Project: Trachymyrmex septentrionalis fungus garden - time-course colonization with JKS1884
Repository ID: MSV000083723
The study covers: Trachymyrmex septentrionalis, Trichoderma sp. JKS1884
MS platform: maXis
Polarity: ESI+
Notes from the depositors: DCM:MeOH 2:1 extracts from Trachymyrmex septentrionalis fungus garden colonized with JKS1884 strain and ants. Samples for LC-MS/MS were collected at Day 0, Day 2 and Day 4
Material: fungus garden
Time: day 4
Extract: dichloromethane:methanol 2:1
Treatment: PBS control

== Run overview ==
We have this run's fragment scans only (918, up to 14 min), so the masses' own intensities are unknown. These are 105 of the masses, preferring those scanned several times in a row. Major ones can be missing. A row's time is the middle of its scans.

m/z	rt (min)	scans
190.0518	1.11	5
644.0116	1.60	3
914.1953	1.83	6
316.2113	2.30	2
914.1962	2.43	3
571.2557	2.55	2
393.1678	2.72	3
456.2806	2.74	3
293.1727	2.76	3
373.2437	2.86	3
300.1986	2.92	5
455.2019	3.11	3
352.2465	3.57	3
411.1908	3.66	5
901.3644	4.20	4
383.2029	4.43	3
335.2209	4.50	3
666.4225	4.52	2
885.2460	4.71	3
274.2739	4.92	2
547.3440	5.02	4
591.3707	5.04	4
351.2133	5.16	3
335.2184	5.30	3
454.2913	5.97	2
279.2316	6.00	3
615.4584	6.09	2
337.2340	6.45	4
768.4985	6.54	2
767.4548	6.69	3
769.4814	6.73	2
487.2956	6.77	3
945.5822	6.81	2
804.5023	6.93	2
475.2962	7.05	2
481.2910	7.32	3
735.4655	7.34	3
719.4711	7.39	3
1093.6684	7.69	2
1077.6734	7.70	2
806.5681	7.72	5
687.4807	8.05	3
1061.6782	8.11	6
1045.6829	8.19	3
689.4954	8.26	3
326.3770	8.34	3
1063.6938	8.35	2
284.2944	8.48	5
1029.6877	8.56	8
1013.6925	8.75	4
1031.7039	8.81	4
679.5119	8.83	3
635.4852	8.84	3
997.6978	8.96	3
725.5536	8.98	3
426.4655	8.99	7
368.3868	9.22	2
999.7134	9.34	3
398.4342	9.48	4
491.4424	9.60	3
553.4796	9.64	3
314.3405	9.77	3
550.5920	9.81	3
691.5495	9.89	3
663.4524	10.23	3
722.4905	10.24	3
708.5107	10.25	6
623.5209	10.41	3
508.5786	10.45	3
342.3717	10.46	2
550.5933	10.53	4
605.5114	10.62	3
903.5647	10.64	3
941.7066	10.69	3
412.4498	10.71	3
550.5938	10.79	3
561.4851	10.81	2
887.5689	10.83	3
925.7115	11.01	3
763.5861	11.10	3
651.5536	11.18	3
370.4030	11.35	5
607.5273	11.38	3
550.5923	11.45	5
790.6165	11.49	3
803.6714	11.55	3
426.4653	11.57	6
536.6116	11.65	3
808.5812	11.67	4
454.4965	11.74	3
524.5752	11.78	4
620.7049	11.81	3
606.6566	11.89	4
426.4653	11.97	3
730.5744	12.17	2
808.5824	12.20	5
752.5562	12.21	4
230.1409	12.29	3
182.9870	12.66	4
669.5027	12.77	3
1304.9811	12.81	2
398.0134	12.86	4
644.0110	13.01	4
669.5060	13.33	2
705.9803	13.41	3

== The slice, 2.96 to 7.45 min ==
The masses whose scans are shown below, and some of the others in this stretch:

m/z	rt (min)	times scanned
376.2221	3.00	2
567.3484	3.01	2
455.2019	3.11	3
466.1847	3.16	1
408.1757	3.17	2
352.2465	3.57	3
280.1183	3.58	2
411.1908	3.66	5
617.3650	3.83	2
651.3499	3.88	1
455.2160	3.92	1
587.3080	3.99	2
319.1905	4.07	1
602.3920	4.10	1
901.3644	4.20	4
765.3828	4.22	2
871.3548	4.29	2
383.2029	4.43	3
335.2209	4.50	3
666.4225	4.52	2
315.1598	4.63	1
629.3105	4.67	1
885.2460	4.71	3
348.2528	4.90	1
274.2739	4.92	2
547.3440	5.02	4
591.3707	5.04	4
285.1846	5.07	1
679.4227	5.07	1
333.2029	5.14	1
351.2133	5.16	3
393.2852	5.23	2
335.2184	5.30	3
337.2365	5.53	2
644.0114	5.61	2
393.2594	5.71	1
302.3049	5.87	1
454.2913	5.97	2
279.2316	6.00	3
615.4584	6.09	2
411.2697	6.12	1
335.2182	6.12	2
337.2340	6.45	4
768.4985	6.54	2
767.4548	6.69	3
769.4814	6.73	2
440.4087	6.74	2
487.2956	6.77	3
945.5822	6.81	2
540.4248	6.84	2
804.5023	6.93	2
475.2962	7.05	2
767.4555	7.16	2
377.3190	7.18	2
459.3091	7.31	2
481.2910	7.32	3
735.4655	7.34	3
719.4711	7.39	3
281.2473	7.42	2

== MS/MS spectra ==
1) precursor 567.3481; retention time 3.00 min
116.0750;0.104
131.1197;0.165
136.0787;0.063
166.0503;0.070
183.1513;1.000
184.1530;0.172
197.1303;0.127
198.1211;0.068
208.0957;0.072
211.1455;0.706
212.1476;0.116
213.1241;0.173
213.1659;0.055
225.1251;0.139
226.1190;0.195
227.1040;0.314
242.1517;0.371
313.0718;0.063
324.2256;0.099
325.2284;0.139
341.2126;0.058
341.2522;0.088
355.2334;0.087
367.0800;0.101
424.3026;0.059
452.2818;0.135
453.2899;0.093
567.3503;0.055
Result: C27H47N6O7+; most likely C27H46N6O7 as [M+H]+. No structure assigned. (p = 0.94). Class: Polypeptides.
Annotated peaks: 567.3503 C27H47N6O7+ (precursor); 424.3026 C19H42N3O7+; 341.2522 C12H33N6O5+; 341.2126 C22H29O3+; 325.2284 C21H29N2O+; 324.2256 C12H30N5O5+; 242.1517 C11H20N3O3+; 226.1190 C10H16N3O3+; 225.1251 C11H17N2O3+; 213.1659 C16H21+; 213.1241 C10H17N2O3+; 211.1455 C11H19N2O2+; 197.1303 C10H17N2O2+; 183.1513 C10H19N2O+; 166.0503 C8H8NO3+

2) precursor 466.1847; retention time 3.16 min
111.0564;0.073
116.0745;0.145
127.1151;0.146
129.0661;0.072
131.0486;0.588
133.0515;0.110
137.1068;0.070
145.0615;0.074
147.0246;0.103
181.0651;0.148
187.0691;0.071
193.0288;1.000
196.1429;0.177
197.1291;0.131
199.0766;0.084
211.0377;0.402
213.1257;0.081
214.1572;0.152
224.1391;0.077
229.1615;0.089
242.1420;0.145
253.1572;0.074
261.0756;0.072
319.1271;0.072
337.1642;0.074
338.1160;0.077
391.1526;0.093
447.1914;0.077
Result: Small ions: 145.0615 C5H9N2O3+, 129.0661 C5H9N2O2+, 111.0564 C5H7N2O+.

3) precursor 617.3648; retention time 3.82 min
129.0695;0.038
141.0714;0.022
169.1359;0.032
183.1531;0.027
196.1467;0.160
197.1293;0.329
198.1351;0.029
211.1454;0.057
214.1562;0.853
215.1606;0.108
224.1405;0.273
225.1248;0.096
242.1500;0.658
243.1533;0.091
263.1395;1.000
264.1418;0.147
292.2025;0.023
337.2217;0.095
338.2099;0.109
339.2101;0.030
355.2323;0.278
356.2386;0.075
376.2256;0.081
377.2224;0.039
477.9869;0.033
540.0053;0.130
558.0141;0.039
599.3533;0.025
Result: C31H49N6O7+; most likely C31H48N6O7 as [M+H]+. No structure assigned. (p = 0.98). Class: Polypeptides.
Annotated peaks: 376.2256 C20H30N3O4+; 355.2323 C12H31N6O6+; 338.2099 C17H28N3O4+; 263.1395 C14H19N2O3+; 225.1248 C11H17N2O3+; 224.1405 C11H18N3O2+; 214.1562 C10H20N3O2+; 211.1454 C11H19N2O2+; 197.1293 C10H17N2O2+

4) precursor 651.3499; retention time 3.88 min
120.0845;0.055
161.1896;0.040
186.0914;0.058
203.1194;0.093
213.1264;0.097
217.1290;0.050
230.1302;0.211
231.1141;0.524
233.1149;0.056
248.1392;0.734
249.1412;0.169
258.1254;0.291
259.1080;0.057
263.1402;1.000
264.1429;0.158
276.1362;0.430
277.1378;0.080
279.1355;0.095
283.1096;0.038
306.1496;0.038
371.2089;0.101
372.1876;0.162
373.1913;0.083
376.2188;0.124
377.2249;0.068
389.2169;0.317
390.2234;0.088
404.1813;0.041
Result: C34H47N6O7+; most likely C34H46N6O7 as [M+H]+. No structure assigned. (p = 0.93). Class: Polypeptides.
Annotated peaks: 404.1813 C20H26N3O6+; 390.2234 C17H32N3O7+; 389.2169 C15H29N6O6+; 377.2249 C24H29N2O2+; 376.2188 C15H30N5O6+; 372.1876 C15H26N5O6+; 276.1362 C14H18N3O3+; 263.1402 C14H19N2O3+; 259.1080 C14H15N2O3+; 258.1254 C14H16N3O2+; 231.1141 C13H15N2O2+; 230.1302 C13H16N3O+; 203.1194 C12H15N2O+; 186.0914 C12H12NO+

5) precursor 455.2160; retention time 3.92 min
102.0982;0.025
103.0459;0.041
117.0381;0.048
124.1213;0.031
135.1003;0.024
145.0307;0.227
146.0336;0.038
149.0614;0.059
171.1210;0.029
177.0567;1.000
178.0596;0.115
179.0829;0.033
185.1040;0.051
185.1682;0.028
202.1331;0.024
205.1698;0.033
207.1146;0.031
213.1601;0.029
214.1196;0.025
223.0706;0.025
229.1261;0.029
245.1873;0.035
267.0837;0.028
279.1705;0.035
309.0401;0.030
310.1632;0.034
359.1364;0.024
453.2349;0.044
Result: C25H31N2O6+; most likely C25H30N2O6 as [M+H]+. No structure assigned. (p = 0.83).
Annotated peaks: 177.0567 C10H9O3+; 149.0614 C9H9O2+

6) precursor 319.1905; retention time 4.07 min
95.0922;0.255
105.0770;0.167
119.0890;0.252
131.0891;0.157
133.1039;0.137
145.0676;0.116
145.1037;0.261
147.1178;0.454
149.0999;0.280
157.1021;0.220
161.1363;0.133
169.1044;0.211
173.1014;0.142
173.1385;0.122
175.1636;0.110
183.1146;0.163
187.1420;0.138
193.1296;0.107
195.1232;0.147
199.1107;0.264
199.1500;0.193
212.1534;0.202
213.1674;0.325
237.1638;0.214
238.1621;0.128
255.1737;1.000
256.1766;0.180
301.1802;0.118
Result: C19H27O4+; most likely C19H26O4 as [M+H]+. No structure assigned. Some main peaks are unassigned, so the spectrum may be mixed.

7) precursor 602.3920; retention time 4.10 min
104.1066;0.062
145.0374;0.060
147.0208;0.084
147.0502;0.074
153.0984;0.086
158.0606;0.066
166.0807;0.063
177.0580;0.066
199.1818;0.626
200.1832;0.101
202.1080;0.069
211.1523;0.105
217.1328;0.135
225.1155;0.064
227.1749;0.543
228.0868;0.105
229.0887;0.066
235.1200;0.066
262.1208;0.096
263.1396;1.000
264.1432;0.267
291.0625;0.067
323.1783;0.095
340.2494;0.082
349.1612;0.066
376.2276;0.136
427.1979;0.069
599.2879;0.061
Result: C32H52N5O6+; most likely C32H51N5O6 as [M+H]+. No structure assigned. (p = 0.83). Class: Polypeptides. A better scan would help confirm this.
Annotated peaks: 323.1783 C20H23N2O2+; 291.0625 C13H11N2O6+; 263.1396 C14H19N2O3+; 262.1208 C13H16N3O3+; 228.0868 C10H14NO5+; 225.1155 C13H13N4+; 202.1080 C9H16NO4+; 199.1818 C11H23N2O+; 158.0606 C10H8NO+; 104.1066 C5H14NO+

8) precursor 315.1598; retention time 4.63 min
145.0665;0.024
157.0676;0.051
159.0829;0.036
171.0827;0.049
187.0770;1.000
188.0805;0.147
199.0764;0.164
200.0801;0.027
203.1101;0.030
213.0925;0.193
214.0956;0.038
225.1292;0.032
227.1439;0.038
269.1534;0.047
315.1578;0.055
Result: [M+H]+ of C19H22O4; best candidate, uncertain: CC(=O)c1ccc2c(c1)C(=O)CC1C(C)(C(=O)O)CCCC21C. (p = 0.60). Class: Prenol lipids.
Annotated peaks: 315.1578 C19H23O4+ (precursor); 269.1534 C18H21O2+ (loss of CH2O2); 213.0925 C14H13O2+; 199.0764 C13H11O2+; 187.0770 C12H11O2+
Possible structures for C19H22O4 [M+H]+ (probability): CC(=O)c1ccc2c(c1)C(=O)CC1C(C)(C(=O)O)CCCC21C: 0.60; something else: 0.40

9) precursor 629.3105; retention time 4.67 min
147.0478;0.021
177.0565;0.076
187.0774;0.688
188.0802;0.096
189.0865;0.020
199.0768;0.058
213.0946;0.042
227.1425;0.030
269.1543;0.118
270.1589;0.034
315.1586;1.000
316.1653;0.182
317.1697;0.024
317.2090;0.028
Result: Appears at about the same time as scan 8, and together they fit one molecule, C19H22O4, as [M+H]+ there and [2M+H]+ here. So this ion is probably C38H45O8+.
Annotated peaks: 315.1586 C19H23O4+; 269.1543 C18H21O2+; 199.0768 C13H11O2+; 187.0774 C12H11O2+; 177.0565 C10H9O3+

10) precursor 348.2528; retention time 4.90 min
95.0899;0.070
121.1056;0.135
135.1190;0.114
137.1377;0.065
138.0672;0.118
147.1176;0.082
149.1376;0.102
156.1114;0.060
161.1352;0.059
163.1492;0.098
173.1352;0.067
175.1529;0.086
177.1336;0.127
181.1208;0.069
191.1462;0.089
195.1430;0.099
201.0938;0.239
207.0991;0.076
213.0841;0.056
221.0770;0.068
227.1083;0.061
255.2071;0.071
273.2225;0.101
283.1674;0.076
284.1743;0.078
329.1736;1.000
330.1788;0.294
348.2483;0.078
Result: Ion formula probably C21H34NO3+. Some main peaks are unassigned, so the spectrum may be mixed.

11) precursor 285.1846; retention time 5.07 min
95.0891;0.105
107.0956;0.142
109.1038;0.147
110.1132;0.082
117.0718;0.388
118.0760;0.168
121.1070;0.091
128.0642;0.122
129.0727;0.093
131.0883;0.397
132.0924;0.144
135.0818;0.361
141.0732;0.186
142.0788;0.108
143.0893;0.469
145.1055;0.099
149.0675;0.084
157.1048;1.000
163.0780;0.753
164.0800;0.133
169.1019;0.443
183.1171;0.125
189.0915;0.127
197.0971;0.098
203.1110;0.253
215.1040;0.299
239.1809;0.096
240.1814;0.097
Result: Small ions: 169.1019 C13H13+, 135.0818 C9H11O+.

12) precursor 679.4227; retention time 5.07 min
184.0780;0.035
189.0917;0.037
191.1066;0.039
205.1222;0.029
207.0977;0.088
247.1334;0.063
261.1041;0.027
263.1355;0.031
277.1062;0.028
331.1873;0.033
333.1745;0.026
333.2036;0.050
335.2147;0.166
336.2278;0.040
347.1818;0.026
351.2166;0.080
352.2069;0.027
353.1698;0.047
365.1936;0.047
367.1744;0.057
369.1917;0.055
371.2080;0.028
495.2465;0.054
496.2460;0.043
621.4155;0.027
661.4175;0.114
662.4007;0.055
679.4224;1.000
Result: Mass differences fit NH3 to 662.4007, H2O to 661.4175.

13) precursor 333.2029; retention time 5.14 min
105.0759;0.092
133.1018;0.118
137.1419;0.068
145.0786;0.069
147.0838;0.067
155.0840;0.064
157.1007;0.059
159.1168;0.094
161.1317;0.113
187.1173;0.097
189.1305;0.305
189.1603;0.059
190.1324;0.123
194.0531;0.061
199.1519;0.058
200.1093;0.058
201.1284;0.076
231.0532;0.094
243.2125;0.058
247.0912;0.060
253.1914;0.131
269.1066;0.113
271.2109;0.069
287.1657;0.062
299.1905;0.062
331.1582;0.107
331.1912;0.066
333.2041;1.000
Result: Small ions: 133.1018 C10H13+.

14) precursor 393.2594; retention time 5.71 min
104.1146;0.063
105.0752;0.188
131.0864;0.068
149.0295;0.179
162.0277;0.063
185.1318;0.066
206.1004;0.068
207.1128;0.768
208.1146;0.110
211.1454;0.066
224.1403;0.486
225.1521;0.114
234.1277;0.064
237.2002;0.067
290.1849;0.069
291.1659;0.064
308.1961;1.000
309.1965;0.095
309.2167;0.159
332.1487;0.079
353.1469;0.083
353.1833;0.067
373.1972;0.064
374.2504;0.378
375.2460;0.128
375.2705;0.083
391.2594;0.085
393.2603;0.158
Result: Small ions: 131.0864 C10H11+. Formula candidates: C18H37N2O7+ 0.14.

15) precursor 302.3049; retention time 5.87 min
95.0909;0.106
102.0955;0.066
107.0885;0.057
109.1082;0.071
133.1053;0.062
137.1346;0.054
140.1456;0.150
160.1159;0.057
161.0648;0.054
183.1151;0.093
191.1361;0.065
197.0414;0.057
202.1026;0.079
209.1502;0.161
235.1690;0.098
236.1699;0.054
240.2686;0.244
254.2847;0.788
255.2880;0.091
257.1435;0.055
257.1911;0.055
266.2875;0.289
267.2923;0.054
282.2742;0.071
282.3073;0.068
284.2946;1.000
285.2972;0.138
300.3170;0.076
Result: C18H40NO2+; most likely C18H39NO2 as [M+H]+. No structure assigned. (p = 0.90).
Annotated peaks: 284.2946 C18H38NO+ (loss of H2O); 254.2847 C17H36N+ (loss of CH4O2); 240.2686 C16H34N+ (loss of C2H6O2)

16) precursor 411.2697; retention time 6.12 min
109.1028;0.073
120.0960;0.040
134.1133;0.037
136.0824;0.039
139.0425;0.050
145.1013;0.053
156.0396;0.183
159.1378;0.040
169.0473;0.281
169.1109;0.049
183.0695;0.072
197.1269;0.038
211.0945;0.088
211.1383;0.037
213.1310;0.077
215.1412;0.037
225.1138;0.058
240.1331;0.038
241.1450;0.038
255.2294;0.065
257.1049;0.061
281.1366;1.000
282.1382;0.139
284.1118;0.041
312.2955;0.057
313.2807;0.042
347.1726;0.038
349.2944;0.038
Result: Small ions: 145.1013 C11H13+, 109.1028 C8H13+.

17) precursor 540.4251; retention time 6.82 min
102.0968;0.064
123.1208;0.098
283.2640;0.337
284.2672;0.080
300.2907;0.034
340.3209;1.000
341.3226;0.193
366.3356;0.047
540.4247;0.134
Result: C31H58NO6+; most likely C31H57NO6 as [M+H]+. No structure assigned. (p = 0.81). Class: Fatty Acyls.
Annotated peaks: 540.4247 C31H58NO6+ (precursor); 340.3209 C21H42NO2+; 283.2640 C18H35O2+
Possible structures for C31H57NO6 [M+H]+ (probability): CCCCCCCCCCCCCCCC(=O)OCCN1C(C)(C)CC(OC(=O)CCC(=O)O)CC1(C)C (in silico): 0.23; something else: 0.77

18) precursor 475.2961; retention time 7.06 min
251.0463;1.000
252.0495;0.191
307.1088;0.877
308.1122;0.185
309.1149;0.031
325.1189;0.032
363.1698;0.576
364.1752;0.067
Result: The ion is C28H44O4P+. A better scan would help confirm this.

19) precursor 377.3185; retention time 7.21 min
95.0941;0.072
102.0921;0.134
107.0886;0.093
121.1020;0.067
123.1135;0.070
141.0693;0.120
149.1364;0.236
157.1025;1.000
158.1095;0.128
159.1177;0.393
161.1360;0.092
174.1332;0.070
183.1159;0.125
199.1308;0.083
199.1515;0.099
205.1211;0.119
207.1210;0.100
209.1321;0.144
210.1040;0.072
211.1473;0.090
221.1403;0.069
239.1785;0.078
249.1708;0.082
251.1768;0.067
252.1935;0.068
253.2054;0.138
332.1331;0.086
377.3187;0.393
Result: Ion formula probably C28H41+. (p = 0.65).
Annotated peaks: 209.1321 C16H17+; 159.1177 C12H15+; 158.1095 C12H14+•; 157.1025 C12H13+; 121.1020 C9H13+
Possible structures for C28H44O2 [M+H-2H2O]+ (probability): 1alpha-hydroxyvitamin D2, C=C1C(=CC=C2CCCC3(C)C2CCC3C(C)C=CC(C)C(C)C)CC(O)CC1O: 0.21; something else: 0.79

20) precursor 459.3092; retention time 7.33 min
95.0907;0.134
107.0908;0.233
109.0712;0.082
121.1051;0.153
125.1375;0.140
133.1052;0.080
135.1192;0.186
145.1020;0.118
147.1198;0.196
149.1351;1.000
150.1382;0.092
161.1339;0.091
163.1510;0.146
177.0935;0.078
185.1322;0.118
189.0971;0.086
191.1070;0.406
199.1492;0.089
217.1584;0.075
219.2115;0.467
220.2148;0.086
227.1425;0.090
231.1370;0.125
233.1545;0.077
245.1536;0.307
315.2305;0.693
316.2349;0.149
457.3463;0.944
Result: The ion is C28H43O5+. A better scan would help confirm this. Some main peaks are unassigned, so the spectrum may be mixed.

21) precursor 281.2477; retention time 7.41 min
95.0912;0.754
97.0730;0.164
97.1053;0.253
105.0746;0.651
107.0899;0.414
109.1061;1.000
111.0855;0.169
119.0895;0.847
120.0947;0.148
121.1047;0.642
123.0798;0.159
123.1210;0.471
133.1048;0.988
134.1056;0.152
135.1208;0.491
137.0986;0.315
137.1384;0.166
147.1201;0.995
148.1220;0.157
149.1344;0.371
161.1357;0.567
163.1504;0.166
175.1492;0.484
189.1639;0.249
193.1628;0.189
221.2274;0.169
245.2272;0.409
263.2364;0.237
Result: The ion is C18H33O2+. A better scan would help confirm this. Some main peaks are unassigned, so the spectrum may be mixed.

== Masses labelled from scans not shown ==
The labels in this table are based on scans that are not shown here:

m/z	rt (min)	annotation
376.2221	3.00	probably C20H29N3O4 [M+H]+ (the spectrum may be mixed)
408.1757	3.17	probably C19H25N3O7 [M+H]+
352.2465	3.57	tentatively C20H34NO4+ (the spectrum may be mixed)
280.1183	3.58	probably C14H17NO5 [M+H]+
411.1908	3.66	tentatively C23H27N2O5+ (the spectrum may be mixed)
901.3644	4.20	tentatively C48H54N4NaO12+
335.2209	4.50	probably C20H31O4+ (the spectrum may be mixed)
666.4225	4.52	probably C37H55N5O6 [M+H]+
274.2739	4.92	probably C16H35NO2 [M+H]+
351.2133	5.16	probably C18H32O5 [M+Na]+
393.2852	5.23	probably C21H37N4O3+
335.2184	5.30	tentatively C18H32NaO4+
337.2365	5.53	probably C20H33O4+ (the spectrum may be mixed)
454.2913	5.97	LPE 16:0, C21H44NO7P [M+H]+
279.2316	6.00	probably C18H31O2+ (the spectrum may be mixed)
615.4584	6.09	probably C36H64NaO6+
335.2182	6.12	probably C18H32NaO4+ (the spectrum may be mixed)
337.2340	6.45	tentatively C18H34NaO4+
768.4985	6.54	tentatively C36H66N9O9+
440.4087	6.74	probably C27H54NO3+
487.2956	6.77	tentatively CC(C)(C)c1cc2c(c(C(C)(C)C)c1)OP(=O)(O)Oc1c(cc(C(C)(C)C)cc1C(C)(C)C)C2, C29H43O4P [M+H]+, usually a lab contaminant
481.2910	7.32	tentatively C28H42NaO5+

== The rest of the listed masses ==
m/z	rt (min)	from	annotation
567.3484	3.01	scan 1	probably C27H46N6O7 [M+H]+
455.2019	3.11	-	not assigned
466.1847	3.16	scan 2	not assigned
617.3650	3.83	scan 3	probably C31H48N6O7 [M+H]+
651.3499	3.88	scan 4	probably C34H46N6O7 [M+H]+
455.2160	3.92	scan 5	probably C25H30N2O6 [M+H]+
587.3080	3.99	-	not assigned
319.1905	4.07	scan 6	probably C19H26O4 [M+H]+ (the spectrum may be mixed)
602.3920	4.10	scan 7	probably C32H51N5O6 [M+H]+
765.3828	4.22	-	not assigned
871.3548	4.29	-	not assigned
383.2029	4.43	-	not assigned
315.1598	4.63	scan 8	tentatively CC(=O)c1ccc2c(c1)C(=O)CC1C(C)(C(=O)O)CCCC21C, C19H22O4 [M+H]+
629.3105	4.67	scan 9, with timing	probably [2M+H]+ of the molecule that gives 315.1598 (tentatively CC(=O)c1ccc2c(c1)C(=O)CC1C(C)(C(=O)O)CCCC21C)
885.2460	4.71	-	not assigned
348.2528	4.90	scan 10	tentatively C21H34NO3+ (the spectrum may be mixed)
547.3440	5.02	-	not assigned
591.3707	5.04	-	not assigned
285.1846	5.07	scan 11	not assigned
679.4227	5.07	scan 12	not assigned
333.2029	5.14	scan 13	not assigned
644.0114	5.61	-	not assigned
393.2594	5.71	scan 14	not assigned
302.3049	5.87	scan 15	probably C18H39NO2 [M+H]+
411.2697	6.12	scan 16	not assigned
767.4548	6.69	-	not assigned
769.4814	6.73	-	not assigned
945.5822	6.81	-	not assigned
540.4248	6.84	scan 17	probably C31H57NO6 [M+H]+
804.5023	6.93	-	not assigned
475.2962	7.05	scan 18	probably C28H44O4P+
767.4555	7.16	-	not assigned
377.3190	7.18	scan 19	tentatively C28H41+
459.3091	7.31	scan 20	probably C28H43O5+ (the spectrum may be mixed)
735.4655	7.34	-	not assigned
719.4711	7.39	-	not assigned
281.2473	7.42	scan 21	probably C18H33O2+ (the spectrum may be mixed)

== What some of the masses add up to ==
- At 4.63 min, 2 masses probably come from one molecule, tentatively CC(=O)c1ccc2c(c1)C(=O)CC1C(C)(C(=O)O)CCCC21C (C19H22O4): 315.1598 [M+H]+ and 629.3105 [2M+H]+.